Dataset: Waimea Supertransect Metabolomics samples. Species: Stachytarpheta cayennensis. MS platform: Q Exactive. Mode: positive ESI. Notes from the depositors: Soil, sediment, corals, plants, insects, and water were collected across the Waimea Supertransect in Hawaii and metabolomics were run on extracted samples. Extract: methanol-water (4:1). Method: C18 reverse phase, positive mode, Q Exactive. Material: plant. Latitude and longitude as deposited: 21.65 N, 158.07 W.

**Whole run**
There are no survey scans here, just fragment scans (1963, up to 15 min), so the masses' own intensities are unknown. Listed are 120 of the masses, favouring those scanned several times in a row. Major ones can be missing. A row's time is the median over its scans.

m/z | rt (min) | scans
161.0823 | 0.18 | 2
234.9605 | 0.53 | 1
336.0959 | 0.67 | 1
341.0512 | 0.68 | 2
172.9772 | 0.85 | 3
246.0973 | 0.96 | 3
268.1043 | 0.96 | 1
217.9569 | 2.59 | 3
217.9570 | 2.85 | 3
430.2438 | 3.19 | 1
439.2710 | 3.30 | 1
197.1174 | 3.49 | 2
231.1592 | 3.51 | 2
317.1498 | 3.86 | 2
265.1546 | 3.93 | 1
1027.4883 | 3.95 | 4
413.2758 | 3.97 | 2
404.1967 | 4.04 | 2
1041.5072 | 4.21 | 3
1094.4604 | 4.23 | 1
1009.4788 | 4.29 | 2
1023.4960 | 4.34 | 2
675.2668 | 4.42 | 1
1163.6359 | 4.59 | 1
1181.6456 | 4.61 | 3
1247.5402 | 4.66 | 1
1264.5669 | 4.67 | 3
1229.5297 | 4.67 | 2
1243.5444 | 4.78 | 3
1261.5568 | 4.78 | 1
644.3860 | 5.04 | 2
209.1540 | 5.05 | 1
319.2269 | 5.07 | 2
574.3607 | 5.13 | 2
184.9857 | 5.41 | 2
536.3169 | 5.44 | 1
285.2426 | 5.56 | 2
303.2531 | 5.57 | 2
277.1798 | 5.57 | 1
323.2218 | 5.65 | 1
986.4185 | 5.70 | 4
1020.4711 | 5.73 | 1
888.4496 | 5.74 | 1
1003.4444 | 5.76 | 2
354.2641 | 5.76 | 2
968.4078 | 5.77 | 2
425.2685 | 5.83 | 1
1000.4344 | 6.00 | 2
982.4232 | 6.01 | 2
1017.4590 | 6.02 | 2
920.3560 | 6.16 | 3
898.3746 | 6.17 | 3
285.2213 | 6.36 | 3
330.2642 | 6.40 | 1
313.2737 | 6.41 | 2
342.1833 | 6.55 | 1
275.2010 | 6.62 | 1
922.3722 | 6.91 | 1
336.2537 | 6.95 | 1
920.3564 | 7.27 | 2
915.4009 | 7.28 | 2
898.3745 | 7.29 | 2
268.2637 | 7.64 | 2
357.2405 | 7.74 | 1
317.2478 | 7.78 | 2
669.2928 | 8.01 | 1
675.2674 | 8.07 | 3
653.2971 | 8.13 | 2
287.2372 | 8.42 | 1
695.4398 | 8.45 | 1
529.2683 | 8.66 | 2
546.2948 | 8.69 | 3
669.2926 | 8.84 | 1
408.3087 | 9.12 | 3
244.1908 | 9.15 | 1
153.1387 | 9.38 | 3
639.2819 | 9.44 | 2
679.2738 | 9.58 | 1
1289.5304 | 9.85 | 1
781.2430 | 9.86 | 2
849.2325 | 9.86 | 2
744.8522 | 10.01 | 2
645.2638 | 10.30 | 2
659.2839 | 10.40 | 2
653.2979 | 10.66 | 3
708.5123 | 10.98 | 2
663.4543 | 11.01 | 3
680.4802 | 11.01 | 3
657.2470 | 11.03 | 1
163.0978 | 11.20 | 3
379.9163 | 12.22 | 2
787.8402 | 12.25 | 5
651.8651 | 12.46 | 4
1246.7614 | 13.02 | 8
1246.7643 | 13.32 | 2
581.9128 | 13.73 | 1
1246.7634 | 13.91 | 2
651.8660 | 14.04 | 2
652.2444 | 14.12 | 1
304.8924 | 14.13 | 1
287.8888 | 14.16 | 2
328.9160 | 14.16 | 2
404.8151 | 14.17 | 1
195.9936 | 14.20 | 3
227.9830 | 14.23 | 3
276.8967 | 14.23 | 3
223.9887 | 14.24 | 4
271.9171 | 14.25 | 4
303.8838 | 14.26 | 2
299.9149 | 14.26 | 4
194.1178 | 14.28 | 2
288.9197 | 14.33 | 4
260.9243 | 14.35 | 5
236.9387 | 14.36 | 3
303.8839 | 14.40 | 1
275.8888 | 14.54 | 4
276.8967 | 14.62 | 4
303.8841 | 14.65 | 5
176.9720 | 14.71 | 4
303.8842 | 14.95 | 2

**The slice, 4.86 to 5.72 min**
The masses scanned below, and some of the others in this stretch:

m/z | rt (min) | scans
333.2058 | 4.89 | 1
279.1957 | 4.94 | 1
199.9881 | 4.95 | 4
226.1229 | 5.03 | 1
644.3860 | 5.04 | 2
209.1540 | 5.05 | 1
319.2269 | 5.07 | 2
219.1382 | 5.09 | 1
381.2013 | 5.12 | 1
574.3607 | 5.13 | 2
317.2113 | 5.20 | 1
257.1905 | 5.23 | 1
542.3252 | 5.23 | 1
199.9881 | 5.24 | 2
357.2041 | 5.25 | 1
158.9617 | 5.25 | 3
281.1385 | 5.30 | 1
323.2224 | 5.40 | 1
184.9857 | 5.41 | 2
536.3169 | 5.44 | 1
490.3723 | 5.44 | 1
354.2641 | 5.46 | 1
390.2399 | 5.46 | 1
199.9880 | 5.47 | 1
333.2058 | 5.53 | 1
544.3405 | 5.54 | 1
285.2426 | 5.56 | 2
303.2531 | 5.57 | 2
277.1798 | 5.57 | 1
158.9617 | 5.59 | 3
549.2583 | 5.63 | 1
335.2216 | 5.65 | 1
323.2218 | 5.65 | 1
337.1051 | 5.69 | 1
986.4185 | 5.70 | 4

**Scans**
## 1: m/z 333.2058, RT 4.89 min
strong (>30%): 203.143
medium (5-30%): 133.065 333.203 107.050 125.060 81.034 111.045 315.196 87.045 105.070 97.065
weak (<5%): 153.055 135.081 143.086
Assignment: Composition C20H29O4+; not identified further.
Peak formulas, by exact mass: m/z 315.196 C20H27O3+ | m/z 203.143 C14H19O+ | m/z 153.055 C8H9O3+ | m/z 143.086 C11H11+ | m/z 135.081 C9H11O+ | m/z 133.065 C9H9O+ | m/z 125.060 C7H9O2+ | m/z 111.045 C6H7O2+ | m/z 107.050 C7H7O+ | m/z 105.070 C8H9+ | m/z 97.065 C6H9O+ | m/z 87.045 C4H7O2+ | m/z 81.034 C5H5O+

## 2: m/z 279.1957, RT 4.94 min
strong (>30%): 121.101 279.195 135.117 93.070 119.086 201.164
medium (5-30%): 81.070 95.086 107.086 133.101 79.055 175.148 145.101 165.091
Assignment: Composition C17H27O3+; not identified further.
Peak formulas, by exact mass: m/z 279.195 C17H27O3+ (precursor) | m/z 201.164 C15H21+ | m/z 175.148 C13H19+ | m/z 165.091 C10H13O2+ | m/z 145.101 C11H13+ | m/z 135.117 C10H15+ | m/z 133.101 C10H13+ | m/z 121.101 C9H13+ | m/z 119.086 C9H11+ | m/z 107.086 C8H11+ | m/z 95.086 C7H11+ | m/z 93.070 C7H9+ | m/z 81.070 C6H9+ | m/z 79.055 C6H7+

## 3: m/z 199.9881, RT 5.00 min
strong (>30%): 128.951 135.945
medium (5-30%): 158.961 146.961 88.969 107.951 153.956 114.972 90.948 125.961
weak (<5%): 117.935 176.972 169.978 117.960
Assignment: Reads as inorganic or metal-containing ion.

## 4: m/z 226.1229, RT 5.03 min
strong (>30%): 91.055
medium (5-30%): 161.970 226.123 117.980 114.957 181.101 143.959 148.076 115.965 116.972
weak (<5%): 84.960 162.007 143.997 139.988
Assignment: Composition C15H16NO+; not identified further. Class: Benzene and substituted derivatives.
Peak formulas, by exact mass: m/z 226.123 C15H16NO+ (precursor) | m/z 181.101 C14H13+ | m/z 148.076 C9H10NO+ | m/z 91.055 C7H7+

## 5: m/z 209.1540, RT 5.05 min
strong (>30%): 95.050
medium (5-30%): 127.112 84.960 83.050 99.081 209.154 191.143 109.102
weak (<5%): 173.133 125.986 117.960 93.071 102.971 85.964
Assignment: Composition C13H21O2+; not identified further.
Peak formulas, by exact mass: m/z 209.154 C13H21O2+ (precursor) | m/z 191.143 C13H19O+ | m/z 127.112 C8H15O+ | m/z 109.102 C8H13+ | m/z 99.081 C6H11O+ | m/z 95.050 C6H7O+ | m/z 83.050 C5H7O+

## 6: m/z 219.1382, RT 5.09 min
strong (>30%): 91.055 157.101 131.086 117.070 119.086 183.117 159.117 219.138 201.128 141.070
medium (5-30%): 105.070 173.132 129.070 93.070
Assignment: Composition C14H19O2+; not identified further.
Peak formulas, by exact mass: m/z 219.138 C14H19O2+ (precursor) | m/z 201.128 C14H17O+ | m/z 183.117 C14H15+ | m/z 173.132 C13H17+ | m/z 159.117 C12H15+ | m/z 157.101 C12H13+ | m/z 141.070 C11H9+ | m/z 131.086 C10H11+ | m/z 129.070 C10H9+ | m/z 119.086 C9H11+ | m/z 117.070 C9H9+ | m/z 105.070 C8H9+ | m/z 93.070 C7H9+ | m/z 91.055 C7H7+

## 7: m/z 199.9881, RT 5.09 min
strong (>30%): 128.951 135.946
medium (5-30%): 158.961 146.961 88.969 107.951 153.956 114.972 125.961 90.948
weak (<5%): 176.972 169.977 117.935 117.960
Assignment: Reads as inorganic or metal-containing ion.

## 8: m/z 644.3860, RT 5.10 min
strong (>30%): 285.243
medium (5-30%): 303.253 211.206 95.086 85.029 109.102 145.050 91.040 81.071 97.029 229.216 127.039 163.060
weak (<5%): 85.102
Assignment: Best ion formula, uncertain: C29H58NO14+.
Peak formulas, by exact mass: m/z 303.253 C17H35O4+ | m/z 285.243 C17H33O3+ | m/z 211.206 C14H27O+ | m/z 163.060 C6H11O5+ | m/z 145.050 C6H9O4+ | m/z 127.039 C6H7O3+ | m/z 109.102 C8H13+ | m/z 97.029 C5H5O2+ | m/z 95.086 C7H11+ | m/z 91.040 C3H7O3+ | m/z 85.102 C6H13+ | m/z 85.029 C4H5O2+ | m/z 81.071 C6H9+

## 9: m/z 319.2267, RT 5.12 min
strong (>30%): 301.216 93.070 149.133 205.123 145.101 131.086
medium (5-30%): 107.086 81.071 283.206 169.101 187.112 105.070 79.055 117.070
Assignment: Composition C20H31O3+; not identified further.
Peak formulas, by exact mass: m/z 301.216 C20H29O2+ | m/z 283.206 C20H27O+ | m/z 205.123 C13H17O2+ | m/z 187.112 C13H15O+ | m/z 169.101 C13H13+ | m/z 149.133 C11H17+ | m/z 145.101 C11H13+ | m/z 131.086 C10H11+ | m/z 117.070 C9H9+ | m/z 107.086 C8H11+ | m/z 105.070 C8H9+ | m/z 93.070 C7H9+ | m/z 81.071 C6H9+ | m/z 79.055 C6H7+

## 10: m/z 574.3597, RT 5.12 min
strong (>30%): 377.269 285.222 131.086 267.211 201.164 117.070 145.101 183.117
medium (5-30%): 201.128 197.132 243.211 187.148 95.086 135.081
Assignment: Ranked ion formulas (unconfirmed): C29H52NO10+ 0.67. If C29H52NO10+: assigned product ions: 377.269 C23H37O4+, 285.222 C20H29O+, 267.211 C20H27+, 243.211 C18H27+, 201.164 C15H21+, 201.128 C14H17O+, 197.132 C15H17+, 187.148 C14H19+, 183.117 C14H15+, 145.101 C11H13+, 135.081 C9H11O+, 131.086 C10H11+, 117.070 C9H9+, 95.086 C7H11+.

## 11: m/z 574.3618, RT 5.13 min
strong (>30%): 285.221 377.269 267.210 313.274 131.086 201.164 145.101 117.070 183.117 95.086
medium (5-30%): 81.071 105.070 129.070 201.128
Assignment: Not annotated.

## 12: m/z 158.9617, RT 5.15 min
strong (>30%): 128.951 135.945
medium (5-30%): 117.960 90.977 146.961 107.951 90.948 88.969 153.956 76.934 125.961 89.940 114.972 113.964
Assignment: Reads as salt cluster ion.

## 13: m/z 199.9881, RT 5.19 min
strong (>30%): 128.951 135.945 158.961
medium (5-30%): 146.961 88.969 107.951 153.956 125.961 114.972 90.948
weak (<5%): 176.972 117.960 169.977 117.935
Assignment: Reads as inorganic or metal-containing ion.

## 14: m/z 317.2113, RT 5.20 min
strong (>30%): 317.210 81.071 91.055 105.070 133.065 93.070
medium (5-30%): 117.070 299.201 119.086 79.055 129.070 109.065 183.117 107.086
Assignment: Level 3: C20H28O3 | [M+H]+ | CCCCC=CC=CC1=C(C=CCCCCC(=O)O)CCC1=O or isomer.
Peak formulas, by exact mass: m/z 317.210 C20H29O3+ (precursor) | m/z 299.201 C20H27O2+ | m/z 183.117 C14H15+ | m/z 133.065 C9H9O+ | m/z 129.070 C10H9+ | m/z 119.086 C9H11+ | m/z 117.070 C9H9+ | m/z 105.070 C8H9+ | m/z 93.070 C7H9+ | m/z 91.055 C7H7+ | m/z 81.071 C6H9+ | m/z 79.055 C6H7+

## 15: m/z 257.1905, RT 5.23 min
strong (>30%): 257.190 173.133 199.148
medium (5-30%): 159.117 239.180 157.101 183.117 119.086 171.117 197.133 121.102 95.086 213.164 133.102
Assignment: Composition C18H25O+; not identified further. Class: Prenol lipids.
Peak formulas, by exact mass: m/z 257.190 C18H25O+ (precursor) | m/z 239.180 C18H23+ | m/z 213.164 C16H21+ | m/z 199.148 C15H19+ | m/z 197.133 C15H17+ | m/z 183.117 C14H15+ | m/z 173.133 C13H17+ | m/z 171.117 C13H15+ | m/z 159.117 C12H15+ | m/z 157.101 C12H13+ | m/z 133.102 C10H13+ | m/z 121.102 C9H13+ | m/z 119.086 C9H11+ | m/z 95.086 C7H11+

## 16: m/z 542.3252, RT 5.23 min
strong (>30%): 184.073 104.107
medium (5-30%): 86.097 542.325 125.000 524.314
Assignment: lysophosphatidylcholine; LPC 20:5; C28H48NO7P; [M+H]+.
Peak formulas, by exact mass: m/z 542.325 C28H49NO7P+ (precursor) | m/z 524.314 C28H47NO6P+ | m/z 184.073 C5H15NO4P+ | m/z 125.000 C2H6O4P+ | m/z 104.107 C5H14NO+ | m/z 86.097 C5H12N+

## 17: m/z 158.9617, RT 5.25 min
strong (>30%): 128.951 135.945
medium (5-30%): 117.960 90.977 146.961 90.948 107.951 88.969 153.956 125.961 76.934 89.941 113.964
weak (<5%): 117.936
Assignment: Reads as salt cluster ion.

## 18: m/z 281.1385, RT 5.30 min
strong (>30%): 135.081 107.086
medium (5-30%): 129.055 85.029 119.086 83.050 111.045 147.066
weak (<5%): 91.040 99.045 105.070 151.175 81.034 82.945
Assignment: Composition C15H21O5+; not identified further.
Structure candidates for C15H22O6 [M+H-H2O]+, most likely first: Cc1ccc(C2OC(CO)C(O)C(C(O)CO)O2)cc1C 0.09 | Cc1ccc(C2OCC(O)C(C(O)C(O)CO)O2)c(C)c1 0.05 | other 0.86
Peak formulas, by exact mass: m/z 147.066 C6H11O4+ | m/z 135.081 C9H11O+ | m/z 129.055 C6H9O3+ | m/z 119.086 C9H11+ | m/z 111.045 C6H7O2+ | m/z 107.086 C8H11+ | m/z 85.029 C4H5O2+ | m/z 83.050 C5H7O+

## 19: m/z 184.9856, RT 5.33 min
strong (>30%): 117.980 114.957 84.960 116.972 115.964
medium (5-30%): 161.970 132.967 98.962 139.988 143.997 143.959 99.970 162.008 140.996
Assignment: Reads as inorganic or metal-containing ion.

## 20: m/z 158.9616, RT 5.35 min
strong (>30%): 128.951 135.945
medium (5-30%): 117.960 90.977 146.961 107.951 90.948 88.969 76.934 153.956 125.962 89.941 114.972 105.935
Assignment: Reads as salt cluster ion.

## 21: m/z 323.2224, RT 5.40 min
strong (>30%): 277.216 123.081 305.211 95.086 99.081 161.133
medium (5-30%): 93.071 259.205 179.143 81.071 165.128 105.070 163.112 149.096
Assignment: Composition C19H31O4+; not identified further.
Peak formulas, by exact mass: m/z 277.216 C18H29O2+ | m/z 179.143 C12H19O+ | m/z 165.128 C11H17O+ | m/z 163.112 C11H15O+ | m/z 161.133 C12H17+ | m/z 149.096 C10H13O+ | m/z 123.081 C8H11O+ | m/z 105.070 C8H9+ | m/z 99.081 C6H11O+ | m/z 95.086 C7H11+ | m/z 93.071 C7H9+ | m/z 81.071 C6H9+

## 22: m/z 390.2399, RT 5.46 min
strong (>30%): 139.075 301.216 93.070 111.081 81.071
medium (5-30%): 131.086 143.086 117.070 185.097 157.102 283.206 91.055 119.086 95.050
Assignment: Unassigned.

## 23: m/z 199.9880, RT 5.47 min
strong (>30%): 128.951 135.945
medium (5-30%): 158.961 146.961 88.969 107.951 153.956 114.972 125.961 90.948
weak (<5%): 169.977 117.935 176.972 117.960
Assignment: Reads as inorganic or metal-containing ion.

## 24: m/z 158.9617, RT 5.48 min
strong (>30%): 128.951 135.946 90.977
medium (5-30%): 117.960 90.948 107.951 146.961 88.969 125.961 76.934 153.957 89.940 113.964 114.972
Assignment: Reads as salt cluster ion.

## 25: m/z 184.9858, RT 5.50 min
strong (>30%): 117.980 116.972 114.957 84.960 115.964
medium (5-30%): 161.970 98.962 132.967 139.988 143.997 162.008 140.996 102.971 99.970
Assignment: Reads as inorganic or metal-containing ion.

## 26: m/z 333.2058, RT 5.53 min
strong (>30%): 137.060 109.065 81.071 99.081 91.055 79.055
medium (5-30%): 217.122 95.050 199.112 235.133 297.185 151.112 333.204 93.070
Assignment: Composition C20H29O4+; not identified further.
Peak formulas, by exact mass: m/z 333.204 C20H29O4+ (precursor) | m/z 297.185 C20H25O2+ | m/z 217.122 C14H17O2+ | m/z 199.112 C14H15O+ | m/z 151.112 C10H15O+ | m/z 137.060 C8H9O2+ | m/z 109.065 C7H9O+ | m/z 99.081 C6H11O+ | m/z 95.050 C6H7O+ | m/z 93.070 C7H9+ | m/z 91.055 C7H7+ | m/z 81.071 C6H9+ | m/z 79.055 C6H7+

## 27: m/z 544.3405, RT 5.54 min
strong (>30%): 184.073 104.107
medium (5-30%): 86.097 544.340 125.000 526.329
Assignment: Fragments are those of a lysophosphatidylcholine. Mass fits LPC 20:4, C28H50NO7P, as [M+H]+.
Peak formulas, by exact mass: m/z 544.340 C28H51NO7P+ (precursor) | m/z 184.073 C5H15NO4P+ | m/z 125.000 C2H6O4P+ | m/z 104.107 C5H14NO+ | m/z 86.097 C5H12N+

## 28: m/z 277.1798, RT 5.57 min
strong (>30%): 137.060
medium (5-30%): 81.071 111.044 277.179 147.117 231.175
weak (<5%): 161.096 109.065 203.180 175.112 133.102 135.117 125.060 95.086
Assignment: Composition C17H25O3+; not identified further.
Peak formulas, by exact mass: m/z 277.179 C17H25O3+ (precursor) | m/z 231.175 C16H23O+ | m/z 203.180 C15H23+ | m/z 175.112 C12H15O+ | m/z 161.096 C11H13O+ | m/z 147.117 C11H15+ | m/z 137.060 C8H9O2+ | m/z 111.044 C6H7O2+ | m/z 109.065 C7H9O+ | m/z 81.071 C6H9+

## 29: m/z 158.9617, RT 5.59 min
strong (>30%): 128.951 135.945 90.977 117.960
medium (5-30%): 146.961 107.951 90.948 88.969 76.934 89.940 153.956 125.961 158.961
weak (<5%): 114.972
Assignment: Reads as salt cluster ion.

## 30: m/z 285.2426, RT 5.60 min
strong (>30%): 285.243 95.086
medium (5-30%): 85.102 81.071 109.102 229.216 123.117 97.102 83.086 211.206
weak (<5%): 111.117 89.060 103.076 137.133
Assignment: Composition C17H33O3+; not identified further.
Peak formulas, by exact mass: m/z 285.243 C17H33O3+ (precursor) | m/z 229.216 C14H29O2+ | m/z 211.206 C14H27O+ | m/z 137.133 C10H17+ | m/z 123.117 C9H15+ | m/z 111.117 C8H15+ | m/z 109.102 C8H13+ | m/z 103.076 C5H11O2+ | m/z 97.102 C7H13+ | m/z 95.086 C7H11+ | m/z 85.102 C6H13+ | m/z 83.086 C6H11+ | m/z 81.071 C6H9+

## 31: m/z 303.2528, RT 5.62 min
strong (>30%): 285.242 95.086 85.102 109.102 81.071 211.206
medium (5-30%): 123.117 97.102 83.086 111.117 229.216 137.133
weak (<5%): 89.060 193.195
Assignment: Level 3: C17H34O4 | [M+H]+ | MG 14:0 or isomer. The spectrum gives chain length, not branching or attachment site. Belongs to monoacylglycerol.
Peak formulas, by exact mass: m/z 285.242 C17H33O3+ | m/z 229.216 C14H29O2+ | m/z 211.206 C14H27O+ | m/z 193.195 C14H25+ | m/z 137.133 C10H17+ | m/z 123.117 C9H15+ | m/z 111.117 C8H15+ | m/z 109.102 C8H13+ | m/z 97.102 C7H13+ | m/z 95.086 C7H11+ | m/z 85.102 C6H13+ | m/z 83.086 C6H11+ | m/z 81.071 C6H9+

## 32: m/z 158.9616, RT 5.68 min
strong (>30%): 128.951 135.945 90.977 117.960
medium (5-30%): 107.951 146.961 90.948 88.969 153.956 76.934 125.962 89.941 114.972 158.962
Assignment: Reads as salt cluster ion.

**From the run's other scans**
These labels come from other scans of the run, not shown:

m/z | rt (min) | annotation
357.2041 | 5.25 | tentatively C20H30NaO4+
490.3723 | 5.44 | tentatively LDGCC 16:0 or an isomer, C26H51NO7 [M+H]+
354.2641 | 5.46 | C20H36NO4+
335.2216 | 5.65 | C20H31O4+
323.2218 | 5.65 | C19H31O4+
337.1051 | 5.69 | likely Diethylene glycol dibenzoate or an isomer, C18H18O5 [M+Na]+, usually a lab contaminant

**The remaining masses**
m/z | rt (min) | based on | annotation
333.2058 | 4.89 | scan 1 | C20H29O4+
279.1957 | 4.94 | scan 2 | C17H27O3+
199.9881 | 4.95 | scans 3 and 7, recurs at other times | probably an inorganic or metal-containing ion (perhaps background, or a peak's tail)
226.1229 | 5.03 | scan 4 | C15H16NO+
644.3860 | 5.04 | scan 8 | tentatively C29H58NO14+
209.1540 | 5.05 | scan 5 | C13H21O2+
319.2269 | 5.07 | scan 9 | C20H31O3+
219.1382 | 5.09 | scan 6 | C14H19O2+
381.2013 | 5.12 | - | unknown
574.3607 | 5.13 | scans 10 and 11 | unknown
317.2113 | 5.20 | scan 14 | tentatively CCCCC=CC=CC1=C(C=CCCCCC(=O)O)CCC1=O or an isomer, C20H28O3 [M+H]+
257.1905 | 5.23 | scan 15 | C18H25O+
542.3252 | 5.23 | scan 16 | LPC 20:5, C28H48NO7P [M+H]+
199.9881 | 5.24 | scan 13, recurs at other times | probably an inorganic or metal-containing ion (perhaps background, or a peak's tail)
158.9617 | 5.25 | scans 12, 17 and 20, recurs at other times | probably a salt cluster ion (perhaps background, or a peak's tail)
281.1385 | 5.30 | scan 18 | C15H21O5+
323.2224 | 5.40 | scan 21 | C19H31O4+
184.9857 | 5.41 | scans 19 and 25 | probably an inorganic or metal-containing ion
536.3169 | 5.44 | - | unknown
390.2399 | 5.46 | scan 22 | unknown
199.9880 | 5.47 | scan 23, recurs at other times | probably an inorganic or metal-containing ion (perhaps background, or a peak's tail)
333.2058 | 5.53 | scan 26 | C20H29O4+
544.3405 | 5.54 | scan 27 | LPC 20:4, C28H50NO7P [M+H]+
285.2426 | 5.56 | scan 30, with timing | probably [M+H-H2O]+ of the molecule that gives 303.2531 (tentatively MG 14:0 or an isomer)
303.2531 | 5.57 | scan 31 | tentatively MG 14:0 or an isomer, C17H34O4 [M+H]+
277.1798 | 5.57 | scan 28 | C17H25O3+
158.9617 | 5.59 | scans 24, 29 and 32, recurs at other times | probably a salt cluster ion (perhaps background, or a peak's tail)
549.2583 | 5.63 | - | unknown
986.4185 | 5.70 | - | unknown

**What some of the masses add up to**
- At 5.57 min, 2 masses probably come from one molecule, tentatively MG 14:0 or an isomer (C17H34O4): 303.2531 [M+H]+ and 285.2426 [M+H-H2O]+.